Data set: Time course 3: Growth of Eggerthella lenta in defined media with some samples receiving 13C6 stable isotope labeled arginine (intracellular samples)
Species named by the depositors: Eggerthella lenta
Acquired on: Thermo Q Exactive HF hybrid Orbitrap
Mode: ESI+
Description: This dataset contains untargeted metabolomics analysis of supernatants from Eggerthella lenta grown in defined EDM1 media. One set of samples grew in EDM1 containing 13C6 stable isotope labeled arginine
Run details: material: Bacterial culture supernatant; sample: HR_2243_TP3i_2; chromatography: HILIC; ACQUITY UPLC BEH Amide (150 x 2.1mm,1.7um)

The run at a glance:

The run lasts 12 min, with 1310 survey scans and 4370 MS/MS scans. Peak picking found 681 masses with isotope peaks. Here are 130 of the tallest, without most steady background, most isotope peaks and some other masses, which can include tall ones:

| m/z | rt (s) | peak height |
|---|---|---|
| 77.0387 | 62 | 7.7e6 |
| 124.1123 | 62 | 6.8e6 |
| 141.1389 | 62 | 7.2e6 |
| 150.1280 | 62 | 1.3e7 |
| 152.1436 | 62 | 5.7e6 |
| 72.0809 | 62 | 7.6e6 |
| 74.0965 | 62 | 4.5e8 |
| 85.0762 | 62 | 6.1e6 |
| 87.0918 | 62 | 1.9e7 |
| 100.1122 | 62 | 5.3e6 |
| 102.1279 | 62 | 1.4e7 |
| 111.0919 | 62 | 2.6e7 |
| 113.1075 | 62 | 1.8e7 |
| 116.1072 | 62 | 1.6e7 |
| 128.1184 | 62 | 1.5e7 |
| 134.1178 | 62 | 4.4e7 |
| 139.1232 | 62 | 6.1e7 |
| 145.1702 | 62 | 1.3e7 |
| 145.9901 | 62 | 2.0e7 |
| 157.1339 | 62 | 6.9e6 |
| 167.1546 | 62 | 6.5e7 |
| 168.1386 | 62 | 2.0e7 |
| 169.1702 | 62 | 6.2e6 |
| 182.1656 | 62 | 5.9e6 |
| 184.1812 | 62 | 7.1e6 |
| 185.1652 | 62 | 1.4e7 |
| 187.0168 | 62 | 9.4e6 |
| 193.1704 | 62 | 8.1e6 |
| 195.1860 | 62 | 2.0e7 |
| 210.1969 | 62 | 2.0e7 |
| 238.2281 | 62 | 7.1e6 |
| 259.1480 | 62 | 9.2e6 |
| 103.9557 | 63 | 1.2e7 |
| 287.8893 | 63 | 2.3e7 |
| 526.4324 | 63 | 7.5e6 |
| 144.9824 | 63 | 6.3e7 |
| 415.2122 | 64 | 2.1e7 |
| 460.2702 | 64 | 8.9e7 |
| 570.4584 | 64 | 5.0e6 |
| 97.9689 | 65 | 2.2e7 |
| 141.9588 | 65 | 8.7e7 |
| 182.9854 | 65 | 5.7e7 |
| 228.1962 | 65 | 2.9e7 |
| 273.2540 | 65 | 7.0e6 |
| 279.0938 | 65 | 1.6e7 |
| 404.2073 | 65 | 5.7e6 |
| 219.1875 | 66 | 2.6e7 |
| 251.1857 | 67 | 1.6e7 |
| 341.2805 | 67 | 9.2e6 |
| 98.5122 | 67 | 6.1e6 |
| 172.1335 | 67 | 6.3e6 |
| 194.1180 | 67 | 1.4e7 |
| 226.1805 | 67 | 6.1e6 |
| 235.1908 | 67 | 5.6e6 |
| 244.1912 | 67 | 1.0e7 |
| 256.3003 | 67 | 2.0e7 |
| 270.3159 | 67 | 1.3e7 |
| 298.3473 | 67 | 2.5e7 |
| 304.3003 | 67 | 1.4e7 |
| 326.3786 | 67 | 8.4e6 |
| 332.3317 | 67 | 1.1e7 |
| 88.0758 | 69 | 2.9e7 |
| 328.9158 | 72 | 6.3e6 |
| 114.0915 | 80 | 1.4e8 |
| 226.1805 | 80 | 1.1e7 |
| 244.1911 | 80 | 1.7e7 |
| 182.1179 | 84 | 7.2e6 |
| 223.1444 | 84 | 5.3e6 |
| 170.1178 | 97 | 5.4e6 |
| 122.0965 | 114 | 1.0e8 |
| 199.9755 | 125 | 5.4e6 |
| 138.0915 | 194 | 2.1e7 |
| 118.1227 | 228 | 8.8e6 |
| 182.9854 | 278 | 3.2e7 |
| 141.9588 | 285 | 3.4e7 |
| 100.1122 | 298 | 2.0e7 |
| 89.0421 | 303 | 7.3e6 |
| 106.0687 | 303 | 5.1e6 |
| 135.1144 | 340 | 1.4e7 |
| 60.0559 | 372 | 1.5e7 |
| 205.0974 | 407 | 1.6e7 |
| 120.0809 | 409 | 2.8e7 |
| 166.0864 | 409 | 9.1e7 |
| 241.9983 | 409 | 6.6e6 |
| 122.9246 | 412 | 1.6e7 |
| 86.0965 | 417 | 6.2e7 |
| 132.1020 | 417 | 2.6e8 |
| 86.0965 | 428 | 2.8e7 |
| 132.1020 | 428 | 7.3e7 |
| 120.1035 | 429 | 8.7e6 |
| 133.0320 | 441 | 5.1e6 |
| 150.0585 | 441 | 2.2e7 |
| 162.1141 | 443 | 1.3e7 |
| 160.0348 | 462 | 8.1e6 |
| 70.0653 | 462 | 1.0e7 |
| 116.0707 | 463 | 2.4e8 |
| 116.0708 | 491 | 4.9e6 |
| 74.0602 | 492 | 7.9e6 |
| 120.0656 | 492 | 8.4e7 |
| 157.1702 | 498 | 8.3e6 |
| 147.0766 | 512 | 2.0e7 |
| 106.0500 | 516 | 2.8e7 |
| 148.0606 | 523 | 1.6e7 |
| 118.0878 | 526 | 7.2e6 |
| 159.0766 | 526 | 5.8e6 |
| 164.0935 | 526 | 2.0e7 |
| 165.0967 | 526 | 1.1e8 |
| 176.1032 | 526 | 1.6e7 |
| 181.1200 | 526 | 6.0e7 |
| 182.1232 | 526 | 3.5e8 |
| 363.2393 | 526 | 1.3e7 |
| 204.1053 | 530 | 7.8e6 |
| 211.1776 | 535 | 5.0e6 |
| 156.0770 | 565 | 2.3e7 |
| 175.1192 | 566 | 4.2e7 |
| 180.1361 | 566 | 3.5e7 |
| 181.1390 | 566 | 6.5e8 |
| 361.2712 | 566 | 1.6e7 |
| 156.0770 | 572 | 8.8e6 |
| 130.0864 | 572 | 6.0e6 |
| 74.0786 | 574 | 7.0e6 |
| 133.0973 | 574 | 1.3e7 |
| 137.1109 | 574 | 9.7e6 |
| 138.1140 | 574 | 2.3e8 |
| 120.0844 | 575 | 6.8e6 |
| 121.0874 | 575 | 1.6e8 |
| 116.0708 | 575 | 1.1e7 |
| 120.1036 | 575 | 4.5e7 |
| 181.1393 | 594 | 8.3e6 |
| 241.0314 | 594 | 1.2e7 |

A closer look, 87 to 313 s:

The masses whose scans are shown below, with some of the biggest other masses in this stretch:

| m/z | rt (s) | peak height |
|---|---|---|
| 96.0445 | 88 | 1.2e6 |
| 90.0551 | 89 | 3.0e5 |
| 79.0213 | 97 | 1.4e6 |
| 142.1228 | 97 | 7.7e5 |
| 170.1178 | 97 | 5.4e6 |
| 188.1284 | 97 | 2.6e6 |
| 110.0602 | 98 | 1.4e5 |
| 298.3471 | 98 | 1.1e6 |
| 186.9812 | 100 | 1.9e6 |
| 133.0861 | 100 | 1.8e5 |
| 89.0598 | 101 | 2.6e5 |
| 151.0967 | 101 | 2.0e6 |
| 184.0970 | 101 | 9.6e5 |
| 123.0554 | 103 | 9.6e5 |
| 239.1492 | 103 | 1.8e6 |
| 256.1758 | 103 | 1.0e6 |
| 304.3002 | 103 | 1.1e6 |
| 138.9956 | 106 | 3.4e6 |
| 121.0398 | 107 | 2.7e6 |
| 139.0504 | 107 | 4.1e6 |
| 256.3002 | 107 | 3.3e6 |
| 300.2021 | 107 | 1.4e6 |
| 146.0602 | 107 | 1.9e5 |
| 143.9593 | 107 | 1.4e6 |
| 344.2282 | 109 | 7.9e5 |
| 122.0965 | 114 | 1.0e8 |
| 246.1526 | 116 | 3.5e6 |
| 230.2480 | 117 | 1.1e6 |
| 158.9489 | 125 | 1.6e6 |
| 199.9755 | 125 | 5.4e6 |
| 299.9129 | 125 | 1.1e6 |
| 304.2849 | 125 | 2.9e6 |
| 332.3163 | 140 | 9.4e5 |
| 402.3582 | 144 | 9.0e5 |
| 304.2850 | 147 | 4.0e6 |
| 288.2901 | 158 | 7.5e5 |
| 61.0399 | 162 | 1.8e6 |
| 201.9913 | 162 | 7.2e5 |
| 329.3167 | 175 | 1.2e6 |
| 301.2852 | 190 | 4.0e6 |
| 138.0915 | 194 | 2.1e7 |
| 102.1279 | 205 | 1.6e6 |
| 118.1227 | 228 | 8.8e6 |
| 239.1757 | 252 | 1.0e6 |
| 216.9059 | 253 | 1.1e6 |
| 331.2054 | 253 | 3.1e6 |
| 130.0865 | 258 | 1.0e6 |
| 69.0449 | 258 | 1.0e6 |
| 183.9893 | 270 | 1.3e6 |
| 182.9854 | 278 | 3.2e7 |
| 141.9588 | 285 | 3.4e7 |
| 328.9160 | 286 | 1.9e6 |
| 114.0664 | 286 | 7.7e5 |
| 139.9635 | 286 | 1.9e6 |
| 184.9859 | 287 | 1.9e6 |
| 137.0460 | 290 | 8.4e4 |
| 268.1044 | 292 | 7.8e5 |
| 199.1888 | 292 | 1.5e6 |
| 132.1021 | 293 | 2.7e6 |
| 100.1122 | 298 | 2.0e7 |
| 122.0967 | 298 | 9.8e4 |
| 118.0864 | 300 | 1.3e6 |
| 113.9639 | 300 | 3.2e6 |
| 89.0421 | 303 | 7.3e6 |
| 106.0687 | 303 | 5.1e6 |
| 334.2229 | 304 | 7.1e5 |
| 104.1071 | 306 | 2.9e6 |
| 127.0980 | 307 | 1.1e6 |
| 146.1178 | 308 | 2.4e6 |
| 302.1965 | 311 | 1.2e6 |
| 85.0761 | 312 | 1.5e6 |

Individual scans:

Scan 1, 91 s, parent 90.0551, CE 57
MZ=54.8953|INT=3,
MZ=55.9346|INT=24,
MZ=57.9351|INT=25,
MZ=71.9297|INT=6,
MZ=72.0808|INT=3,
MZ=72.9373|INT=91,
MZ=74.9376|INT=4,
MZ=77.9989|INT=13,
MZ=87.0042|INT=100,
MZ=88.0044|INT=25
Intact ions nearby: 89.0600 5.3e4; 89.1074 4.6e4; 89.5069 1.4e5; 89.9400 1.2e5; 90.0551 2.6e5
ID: Ion formula C3H8NO2+; adduct and structure open. Much of the strong signal is not assigned to this ion. The spectrum may be mixed.

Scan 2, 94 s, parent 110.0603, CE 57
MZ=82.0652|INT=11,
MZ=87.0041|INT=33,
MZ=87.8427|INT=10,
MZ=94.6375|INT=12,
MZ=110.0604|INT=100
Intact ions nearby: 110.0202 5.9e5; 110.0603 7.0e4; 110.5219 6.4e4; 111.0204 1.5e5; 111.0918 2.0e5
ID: Ion formula C6H8NO+; adduct and structure open. A better scan would help confirm this. The spectrum may be mixed.

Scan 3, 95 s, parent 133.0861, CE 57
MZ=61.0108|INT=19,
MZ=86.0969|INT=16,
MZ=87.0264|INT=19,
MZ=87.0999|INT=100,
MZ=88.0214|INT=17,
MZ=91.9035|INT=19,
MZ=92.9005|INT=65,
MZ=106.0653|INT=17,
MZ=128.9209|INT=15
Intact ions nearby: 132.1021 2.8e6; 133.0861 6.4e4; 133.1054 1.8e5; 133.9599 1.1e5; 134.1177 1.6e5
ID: Not annotated. The spectrum may be mixed.

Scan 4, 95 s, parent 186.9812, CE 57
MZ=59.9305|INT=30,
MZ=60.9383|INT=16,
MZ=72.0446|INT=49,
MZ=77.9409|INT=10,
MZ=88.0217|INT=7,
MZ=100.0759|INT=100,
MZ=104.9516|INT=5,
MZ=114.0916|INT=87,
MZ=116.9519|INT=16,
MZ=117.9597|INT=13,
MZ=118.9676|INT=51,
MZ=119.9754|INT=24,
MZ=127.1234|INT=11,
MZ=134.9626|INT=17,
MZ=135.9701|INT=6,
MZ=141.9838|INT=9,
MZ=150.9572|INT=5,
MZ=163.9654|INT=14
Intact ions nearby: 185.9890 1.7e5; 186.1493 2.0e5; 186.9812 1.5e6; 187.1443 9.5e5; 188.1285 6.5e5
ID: Reads as inorganic or metal-containing ion.

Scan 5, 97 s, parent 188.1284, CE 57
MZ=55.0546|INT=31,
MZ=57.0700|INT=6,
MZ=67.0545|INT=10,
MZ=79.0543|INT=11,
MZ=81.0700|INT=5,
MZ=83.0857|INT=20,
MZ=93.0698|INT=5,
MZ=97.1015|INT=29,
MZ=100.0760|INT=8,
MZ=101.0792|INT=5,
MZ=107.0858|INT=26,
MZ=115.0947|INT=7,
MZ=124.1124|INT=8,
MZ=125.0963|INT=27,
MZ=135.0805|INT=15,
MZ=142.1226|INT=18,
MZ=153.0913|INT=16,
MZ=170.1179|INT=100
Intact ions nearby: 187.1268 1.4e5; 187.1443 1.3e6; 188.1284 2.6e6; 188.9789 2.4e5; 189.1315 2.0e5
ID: Tentatively 9-amino-9-oxononanoic acid, NC(=O)CCCCCCCC(=O)O (C9H17NO3, [M+H]+). Class: Fatty Acyls.
Possible structures for C9H17NO3 [M+H]+ (probability):
  9-amino-9-oxononanoic acid, NC(=O)CCCCCCCC(=O)O 0.50
  8-amino-7-oxononanoic acid, CC(N)C(=O)CCCCCC(=O)O 0.07
  8-amino-2-methyl-8-oxooctanoic acid, CC(CCCCCC(N)=O)C(=O)O 0.05
  none of these 0.38

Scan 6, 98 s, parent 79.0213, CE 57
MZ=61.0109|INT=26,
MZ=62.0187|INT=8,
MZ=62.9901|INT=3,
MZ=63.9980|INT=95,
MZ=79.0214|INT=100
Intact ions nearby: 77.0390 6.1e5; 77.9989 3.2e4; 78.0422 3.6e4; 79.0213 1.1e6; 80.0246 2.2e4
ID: Dimethyl sulfoxide, C[S+](C)[O-]; C2H6OS, [M+H]+. No standard was run.
Possible structures for C2H6OS [M+H]+ (probability):
  Dimethyl sulfoxide, C[S+](C)[O-] 0.90
  none of these 0.10

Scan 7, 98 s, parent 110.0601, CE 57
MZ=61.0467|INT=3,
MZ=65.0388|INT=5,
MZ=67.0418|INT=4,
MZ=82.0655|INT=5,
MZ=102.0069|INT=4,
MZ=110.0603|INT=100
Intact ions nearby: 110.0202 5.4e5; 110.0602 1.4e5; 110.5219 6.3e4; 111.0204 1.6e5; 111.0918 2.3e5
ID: C6H8NO+; most likely C6H7NO as [M+H]+. No structure assigned. The spectrum may be mixed.
Possible structures for C6H7NO [M+H]+ (probability):
  6-Methyl-3-hydroxypyridine, Cc1ccc(O)cn1 0.23
  none of these 0.77

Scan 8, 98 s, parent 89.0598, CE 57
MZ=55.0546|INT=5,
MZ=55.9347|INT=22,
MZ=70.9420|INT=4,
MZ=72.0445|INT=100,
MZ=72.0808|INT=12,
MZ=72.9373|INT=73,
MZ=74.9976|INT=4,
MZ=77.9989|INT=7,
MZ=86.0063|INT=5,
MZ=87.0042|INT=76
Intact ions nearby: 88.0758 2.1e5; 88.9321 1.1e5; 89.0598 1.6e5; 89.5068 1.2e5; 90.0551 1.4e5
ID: Ion formula C4H9O2+; adduct and structure open. A better scan would help confirm this. Much of the strong signal is not assigned to this ion. The spectrum may be mixed.

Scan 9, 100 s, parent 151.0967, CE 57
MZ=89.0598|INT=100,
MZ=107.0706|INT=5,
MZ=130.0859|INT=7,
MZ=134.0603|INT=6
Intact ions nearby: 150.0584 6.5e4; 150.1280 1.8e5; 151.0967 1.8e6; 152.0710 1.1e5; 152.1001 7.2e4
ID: Likely Triethylene glycol, OCCOCCOCCO (C6H14O4, [M+H]+). Class: Organooxygen compounds.
Possible structures for C6H14O4 [M+H]+ (probability):
  Triethylene glycol, OCCOCCOCCO 0.81
  none of these 0.19

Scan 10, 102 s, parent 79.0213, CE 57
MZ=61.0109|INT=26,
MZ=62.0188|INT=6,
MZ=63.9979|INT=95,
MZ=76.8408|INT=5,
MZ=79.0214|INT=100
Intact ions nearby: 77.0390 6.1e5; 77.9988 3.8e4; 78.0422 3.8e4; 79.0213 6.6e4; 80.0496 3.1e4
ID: Dimethyl sulfoxide, C[S+](C)[O-]; C2H6OS, [M+H]+. No standard was run.
Possible structures for C2H6OS [M+H]+ (probability):
  Dimethyl sulfoxide, C[S+](C)[O-] 0.90
  none of these 0.10

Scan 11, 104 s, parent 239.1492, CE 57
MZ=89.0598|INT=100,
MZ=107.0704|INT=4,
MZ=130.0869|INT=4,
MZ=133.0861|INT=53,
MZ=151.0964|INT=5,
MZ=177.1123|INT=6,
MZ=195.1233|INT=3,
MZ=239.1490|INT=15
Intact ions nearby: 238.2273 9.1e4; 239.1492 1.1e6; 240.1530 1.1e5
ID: Likely pentaethylene glycol, OCCOCCOCCOCCOCCO (C10H22O6, [M+H]+). Class: Organooxygen compounds.
Possible structures for C10H22O6 [M+H]+ (probability):
  pentaethylene glycol, OCCOCCOCCOCCOCCO 0.90
  none of these 0.10

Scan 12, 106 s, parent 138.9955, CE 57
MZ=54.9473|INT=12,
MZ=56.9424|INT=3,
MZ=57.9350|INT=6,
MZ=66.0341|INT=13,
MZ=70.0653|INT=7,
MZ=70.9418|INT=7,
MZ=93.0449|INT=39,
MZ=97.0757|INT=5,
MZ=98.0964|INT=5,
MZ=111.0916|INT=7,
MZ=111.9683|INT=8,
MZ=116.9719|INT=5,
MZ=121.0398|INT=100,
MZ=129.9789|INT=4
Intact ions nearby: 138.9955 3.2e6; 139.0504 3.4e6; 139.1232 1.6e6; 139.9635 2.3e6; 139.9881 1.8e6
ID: Reads as inorganic or metal-containing ion. A better scan would help confirm this. The spectrum may be mixed.

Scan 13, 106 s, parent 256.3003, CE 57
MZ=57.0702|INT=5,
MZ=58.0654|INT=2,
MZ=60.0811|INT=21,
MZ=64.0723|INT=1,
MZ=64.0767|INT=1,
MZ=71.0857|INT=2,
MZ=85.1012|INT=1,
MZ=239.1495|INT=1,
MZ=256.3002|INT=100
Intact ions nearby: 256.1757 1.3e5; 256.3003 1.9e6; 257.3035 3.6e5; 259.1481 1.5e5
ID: Likely Trimethyltetradecylammonium, CCCCCCCCCCCCCC[N+](C)(C)C or a close isomer (C17H38N, [M]+). Class: Organonitrogen compounds.
Possible structures for C17H38N [M]+ (probability):
  Trimethyltetradecylammonium, CCCCCCCCCCCCCC[N+](C)(C)C 0.47
  none of these 0.53

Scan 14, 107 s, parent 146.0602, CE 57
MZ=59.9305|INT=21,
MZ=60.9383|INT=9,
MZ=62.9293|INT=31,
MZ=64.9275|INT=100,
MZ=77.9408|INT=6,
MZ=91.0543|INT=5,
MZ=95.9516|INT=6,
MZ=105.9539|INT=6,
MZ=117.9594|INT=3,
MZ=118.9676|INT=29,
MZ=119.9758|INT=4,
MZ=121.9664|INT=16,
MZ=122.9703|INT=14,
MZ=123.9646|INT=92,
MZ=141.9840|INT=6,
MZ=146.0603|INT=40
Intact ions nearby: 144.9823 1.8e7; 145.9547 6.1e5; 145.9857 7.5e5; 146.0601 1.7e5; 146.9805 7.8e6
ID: Reads as inorganic or metal-containing ion. The spectrum may be mixed.

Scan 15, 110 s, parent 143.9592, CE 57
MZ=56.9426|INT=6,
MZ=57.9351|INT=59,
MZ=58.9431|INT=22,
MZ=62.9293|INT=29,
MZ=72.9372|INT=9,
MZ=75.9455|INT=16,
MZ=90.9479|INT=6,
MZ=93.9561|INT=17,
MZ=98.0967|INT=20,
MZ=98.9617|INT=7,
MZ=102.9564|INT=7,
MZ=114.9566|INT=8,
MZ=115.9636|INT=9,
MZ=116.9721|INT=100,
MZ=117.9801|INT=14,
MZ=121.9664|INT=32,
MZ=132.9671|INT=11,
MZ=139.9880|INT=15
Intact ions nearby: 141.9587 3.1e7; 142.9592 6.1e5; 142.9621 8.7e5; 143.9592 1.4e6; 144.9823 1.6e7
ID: Reads as inorganic or metal-containing ion.

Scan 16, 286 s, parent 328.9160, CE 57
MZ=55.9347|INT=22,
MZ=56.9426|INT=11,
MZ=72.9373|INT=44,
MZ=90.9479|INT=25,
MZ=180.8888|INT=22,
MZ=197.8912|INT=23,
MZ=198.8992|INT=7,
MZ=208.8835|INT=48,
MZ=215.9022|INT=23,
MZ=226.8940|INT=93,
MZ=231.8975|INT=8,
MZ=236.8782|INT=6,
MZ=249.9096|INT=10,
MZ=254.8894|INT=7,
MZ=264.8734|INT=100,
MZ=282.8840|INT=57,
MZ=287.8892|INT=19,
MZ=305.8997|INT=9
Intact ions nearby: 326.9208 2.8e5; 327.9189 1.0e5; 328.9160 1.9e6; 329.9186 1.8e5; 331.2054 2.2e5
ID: Reads as inorganic or metal-containing ion.

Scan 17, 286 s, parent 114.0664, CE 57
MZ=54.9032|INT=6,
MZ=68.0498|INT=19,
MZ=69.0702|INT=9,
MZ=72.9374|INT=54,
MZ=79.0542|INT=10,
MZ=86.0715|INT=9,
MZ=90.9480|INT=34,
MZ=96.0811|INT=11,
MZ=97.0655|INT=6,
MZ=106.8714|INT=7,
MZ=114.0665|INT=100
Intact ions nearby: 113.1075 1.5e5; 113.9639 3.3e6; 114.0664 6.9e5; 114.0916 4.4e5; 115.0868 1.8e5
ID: Ion formula probably C4H8N3O+. The spectrum may be mixed.

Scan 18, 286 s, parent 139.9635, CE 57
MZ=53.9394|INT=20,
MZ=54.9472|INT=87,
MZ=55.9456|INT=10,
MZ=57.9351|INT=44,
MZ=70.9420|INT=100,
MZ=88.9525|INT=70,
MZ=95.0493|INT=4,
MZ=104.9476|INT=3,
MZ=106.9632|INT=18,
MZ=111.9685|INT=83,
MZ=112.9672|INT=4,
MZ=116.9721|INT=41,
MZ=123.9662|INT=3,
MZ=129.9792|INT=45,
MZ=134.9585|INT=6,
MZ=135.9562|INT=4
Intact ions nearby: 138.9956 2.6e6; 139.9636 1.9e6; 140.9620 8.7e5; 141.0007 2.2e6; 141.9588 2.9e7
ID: Reads as inorganic or metal-containing ion.

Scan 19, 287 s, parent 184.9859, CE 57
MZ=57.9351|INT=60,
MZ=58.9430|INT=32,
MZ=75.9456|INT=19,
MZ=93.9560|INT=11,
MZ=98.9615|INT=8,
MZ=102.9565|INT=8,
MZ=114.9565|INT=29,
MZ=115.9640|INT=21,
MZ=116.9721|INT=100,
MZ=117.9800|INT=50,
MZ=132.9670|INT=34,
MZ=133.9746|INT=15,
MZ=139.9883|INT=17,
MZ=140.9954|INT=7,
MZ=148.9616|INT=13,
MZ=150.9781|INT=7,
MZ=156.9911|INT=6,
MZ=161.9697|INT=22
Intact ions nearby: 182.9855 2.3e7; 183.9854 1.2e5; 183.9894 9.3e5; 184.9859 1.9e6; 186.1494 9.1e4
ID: Reads as inorganic or metal-containing ion.

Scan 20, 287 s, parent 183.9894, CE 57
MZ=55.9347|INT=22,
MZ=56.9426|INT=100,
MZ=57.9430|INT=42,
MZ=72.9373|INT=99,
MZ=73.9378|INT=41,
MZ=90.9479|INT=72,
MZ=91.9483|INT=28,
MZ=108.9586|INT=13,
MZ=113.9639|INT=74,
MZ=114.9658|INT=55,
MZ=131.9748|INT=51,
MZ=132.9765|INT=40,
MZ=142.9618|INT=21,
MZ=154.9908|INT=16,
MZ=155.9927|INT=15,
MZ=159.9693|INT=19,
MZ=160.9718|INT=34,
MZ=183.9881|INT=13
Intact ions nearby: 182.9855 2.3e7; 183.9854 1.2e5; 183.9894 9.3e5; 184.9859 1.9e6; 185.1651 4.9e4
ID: Reads as inorganic or metal-containing ion.

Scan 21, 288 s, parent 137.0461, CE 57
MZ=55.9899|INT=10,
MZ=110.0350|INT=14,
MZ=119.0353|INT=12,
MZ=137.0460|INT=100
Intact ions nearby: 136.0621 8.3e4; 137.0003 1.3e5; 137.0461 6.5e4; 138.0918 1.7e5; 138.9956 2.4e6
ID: C5H5N4O+; most likely C5H4N4O as [M+H]+. No structure assigned. The spectrum may be mixed.
Possible structures for C5H4N4O [M+H]+ (probability):
  Allopurinol, Oc1ncnc2n[nH]cc12 0.44
  Hypoxanthine, Oc1ncnc2nc[nH]c12 0.04
  none of these 0.52

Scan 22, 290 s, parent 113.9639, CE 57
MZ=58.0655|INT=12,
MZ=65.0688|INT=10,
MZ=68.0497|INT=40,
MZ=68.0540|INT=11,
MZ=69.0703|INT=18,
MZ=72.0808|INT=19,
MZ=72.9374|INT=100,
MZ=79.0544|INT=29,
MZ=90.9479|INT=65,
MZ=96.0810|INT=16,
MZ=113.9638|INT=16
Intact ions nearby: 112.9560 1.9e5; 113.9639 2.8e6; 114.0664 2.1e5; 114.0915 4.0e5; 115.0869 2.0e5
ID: Probably not a sample metabolite as such: iron adduct ion, FeC2H4NO+.

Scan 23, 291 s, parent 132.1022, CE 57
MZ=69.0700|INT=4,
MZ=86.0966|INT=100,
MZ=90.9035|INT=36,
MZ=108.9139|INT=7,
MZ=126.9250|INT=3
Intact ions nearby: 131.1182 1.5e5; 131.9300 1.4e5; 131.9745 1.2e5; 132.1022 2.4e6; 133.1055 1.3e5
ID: Tentatively Leucine, CC(C)CC(N)C(=O)O or a related isomer (C6H13NO2, [M+H]+). Class: Carboxylic acids and derivatives.

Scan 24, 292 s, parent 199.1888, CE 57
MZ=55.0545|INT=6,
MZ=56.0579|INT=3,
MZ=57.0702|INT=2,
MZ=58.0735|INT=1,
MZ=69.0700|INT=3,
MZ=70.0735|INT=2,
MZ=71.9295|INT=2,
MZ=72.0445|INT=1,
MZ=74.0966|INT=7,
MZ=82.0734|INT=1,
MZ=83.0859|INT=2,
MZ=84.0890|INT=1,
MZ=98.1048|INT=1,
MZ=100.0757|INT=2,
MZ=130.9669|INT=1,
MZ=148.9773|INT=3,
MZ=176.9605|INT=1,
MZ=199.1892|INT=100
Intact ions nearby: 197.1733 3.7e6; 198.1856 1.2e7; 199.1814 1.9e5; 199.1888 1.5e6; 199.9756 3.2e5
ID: Low-mass fragments fit 74.0966 C4H12N+.

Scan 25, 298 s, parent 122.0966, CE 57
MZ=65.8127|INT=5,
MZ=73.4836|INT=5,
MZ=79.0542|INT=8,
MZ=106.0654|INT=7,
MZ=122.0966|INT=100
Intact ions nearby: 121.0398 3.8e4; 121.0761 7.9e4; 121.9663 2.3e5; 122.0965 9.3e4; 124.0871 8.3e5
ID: C8H12N+; most likely C8H11N as [M+H]+. No structure assigned. A better scan would help confirm this. The spectrum may be mixed.
Possible structures for C8H11N [M+H]+ (probability):
  2-Ethylaniline, CCc1ccccc1N 0.42
  4-ethylaniline, CCc1ccc(N)cc1 0.06
  2,5-Xylidine, Cc1ccc(C)c(N)c1 0.05
  none of these 0.47

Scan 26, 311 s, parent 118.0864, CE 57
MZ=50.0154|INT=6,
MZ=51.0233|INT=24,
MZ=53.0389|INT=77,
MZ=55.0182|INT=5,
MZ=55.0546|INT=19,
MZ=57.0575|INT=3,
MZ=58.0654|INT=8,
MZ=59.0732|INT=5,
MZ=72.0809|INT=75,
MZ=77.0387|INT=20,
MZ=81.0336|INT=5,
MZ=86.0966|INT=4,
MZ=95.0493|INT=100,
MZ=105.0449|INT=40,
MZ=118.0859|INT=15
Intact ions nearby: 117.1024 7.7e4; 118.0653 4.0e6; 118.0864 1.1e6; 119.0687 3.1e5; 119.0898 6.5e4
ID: Ion formula C5H12NO2+; adduct and structure open. Class: Carboxylic acids and derivatives. The spectrum may be mixed.

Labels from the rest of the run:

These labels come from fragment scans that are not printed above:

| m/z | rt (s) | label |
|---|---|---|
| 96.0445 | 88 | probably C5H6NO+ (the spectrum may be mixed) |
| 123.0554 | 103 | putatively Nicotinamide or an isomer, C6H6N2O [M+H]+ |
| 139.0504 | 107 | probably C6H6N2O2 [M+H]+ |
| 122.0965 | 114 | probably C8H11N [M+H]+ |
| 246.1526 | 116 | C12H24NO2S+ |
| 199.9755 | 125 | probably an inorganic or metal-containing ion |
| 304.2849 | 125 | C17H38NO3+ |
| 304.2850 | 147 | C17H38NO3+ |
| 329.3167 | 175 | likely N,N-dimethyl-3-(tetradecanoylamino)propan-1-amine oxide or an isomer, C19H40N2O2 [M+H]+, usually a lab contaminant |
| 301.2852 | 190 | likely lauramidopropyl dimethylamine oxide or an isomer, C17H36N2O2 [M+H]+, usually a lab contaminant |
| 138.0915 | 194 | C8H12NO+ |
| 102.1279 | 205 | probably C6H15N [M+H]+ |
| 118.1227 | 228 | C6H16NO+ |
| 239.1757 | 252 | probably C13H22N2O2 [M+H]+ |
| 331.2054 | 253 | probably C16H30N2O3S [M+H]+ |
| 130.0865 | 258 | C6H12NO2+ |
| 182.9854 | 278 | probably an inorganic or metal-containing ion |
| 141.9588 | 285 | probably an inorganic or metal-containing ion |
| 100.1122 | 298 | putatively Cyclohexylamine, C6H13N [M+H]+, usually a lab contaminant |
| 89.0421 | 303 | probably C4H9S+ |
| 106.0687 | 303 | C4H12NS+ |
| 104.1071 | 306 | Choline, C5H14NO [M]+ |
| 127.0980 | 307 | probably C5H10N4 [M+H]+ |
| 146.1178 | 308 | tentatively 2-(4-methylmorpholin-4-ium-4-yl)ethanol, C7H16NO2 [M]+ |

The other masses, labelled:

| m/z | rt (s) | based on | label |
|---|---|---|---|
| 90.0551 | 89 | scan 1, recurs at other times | probably C3H8NO2+ (the spectrum may be mixed) (perhaps background, or a peak's tail) |
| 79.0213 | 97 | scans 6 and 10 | Dimethyl sulfoxide, C2H6OS [M+H]+, usually a lab contaminant |
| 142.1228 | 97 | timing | probably an in-source fragment of the molecule that gives 188.1284 (tentatively 9-amino-9-oxononanoic acid) |
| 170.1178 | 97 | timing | probably [M+H-H2O]+ of the molecule that gives 188.1284 (tentatively 9-amino-9-oxononanoic acid) |
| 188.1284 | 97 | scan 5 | tentatively 9-amino-9-oxononanoic acid, C9H17NO3 [M+H]+ |
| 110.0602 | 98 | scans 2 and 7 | probably C6H7NO [M+H]+ (the spectrum may be mixed) |
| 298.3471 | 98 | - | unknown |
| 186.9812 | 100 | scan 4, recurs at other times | probably an inorganic or metal-containing ion (perhaps background, or a peak's tail) |
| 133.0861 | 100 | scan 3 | unknown |
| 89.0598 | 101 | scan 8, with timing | C4H9O2+, probably an in-source fragment of the molecule that gives 151.0967 (likely Triethylene glycol), usually a lab contaminant |
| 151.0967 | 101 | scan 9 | likely Triethylene glycol, C6H14O4 [M+H]+, usually a lab contaminant |
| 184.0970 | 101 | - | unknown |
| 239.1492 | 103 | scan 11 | likely pentaethylene glycol, C10H22O6 [M+H]+, usually a lab contaminant |
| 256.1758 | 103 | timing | probably [M+NH4]+ of the molecule that gives 239.1492 (likely pentaethylene glycol), usually a lab contaminant |
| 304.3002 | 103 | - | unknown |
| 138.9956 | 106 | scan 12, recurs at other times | probably an inorganic or metal-containing ion (perhaps background, or a peak's tail) |
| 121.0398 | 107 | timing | probably [M+H-H2O]+ of the molecule that gives 139.0504 (C6H6N2O2) |
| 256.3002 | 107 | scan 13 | likely Trimethyltetradecylammonium or an isomer, C17H38N [M]+, usually a lab contaminant |
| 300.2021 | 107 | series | probably an ethoxylated polymer, in a series 44.026 Da apart in neutral mass |
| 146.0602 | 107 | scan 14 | probably an inorganic or metal-containing ion |
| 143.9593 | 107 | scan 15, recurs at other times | probably an inorganic or metal-containing ion (perhaps background, or a peak's tail) |
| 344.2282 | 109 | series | probably an ethoxylated polymer, in a series 44.026 Da apart in neutral mass |
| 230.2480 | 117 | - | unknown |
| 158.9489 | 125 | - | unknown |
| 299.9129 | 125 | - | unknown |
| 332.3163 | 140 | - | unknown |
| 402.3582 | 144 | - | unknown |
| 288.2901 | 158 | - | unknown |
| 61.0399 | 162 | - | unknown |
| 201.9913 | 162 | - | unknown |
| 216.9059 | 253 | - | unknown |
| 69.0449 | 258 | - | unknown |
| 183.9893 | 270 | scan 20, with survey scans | probably an isotope peak of 182.9854 |
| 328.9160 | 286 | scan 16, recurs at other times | probably an inorganic or metal-containing ion (perhaps background, or a peak's tail) |
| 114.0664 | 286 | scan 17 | tentatively C4H8N3O+ (the spectrum may be mixed) |
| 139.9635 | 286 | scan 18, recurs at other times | probably an inorganic or metal-containing ion (perhaps background, or a peak's tail) |
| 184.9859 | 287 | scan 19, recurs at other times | probably an inorganic or metal-containing ion (perhaps background, or a peak's tail) |
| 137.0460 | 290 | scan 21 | probably C5H4N4O [M+H]+ (the spectrum may be mixed) |
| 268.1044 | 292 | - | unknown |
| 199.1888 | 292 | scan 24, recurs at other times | unknown (perhaps background, or a peak's tail) |
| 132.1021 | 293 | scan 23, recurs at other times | tentatively Leucine or an isomer, C6H13NO2 [M+H]+ (perhaps background, or a peak's tail) |
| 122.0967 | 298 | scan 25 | probably C8H11N [M+H]+ (the spectrum may be mixed) |
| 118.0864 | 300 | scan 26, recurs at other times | C5H12NO2+ (the spectrum may be mixed) (perhaps background, or a peak's tail) |
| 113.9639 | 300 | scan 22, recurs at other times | probably an iron adduct ion (perhaps background, or a peak's tail) |
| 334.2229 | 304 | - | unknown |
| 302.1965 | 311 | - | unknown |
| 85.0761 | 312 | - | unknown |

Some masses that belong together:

- At 97 s, 3 masses probably come from one molecule, tentatively 9-amino-9-oxononanoic acid (C9H17NO3): 188.1284 [M+H]+, 170.1178 [M+H-H2O]+ and 142.1228 fragment.
- At 101 s, 2 masses probably come from one molecule, likely Triethylene glycol (C6H14O4), usually a lab contaminant: 151.0967 [M+H]+ and 89.0598 fragment.
- At 103 s, 2 masses probably come from one molecule, likely pentaethylene glycol (C10H22O6), usually a lab contaminant: 239.1492 [M+H]+ and 256.1758 [M+NH4]+.
- At 107 s, 2 masses probably come from one molecule, C6H6N2O2: 139.0504 [M+H]+ and 121.0398 [M+H-H2O]+.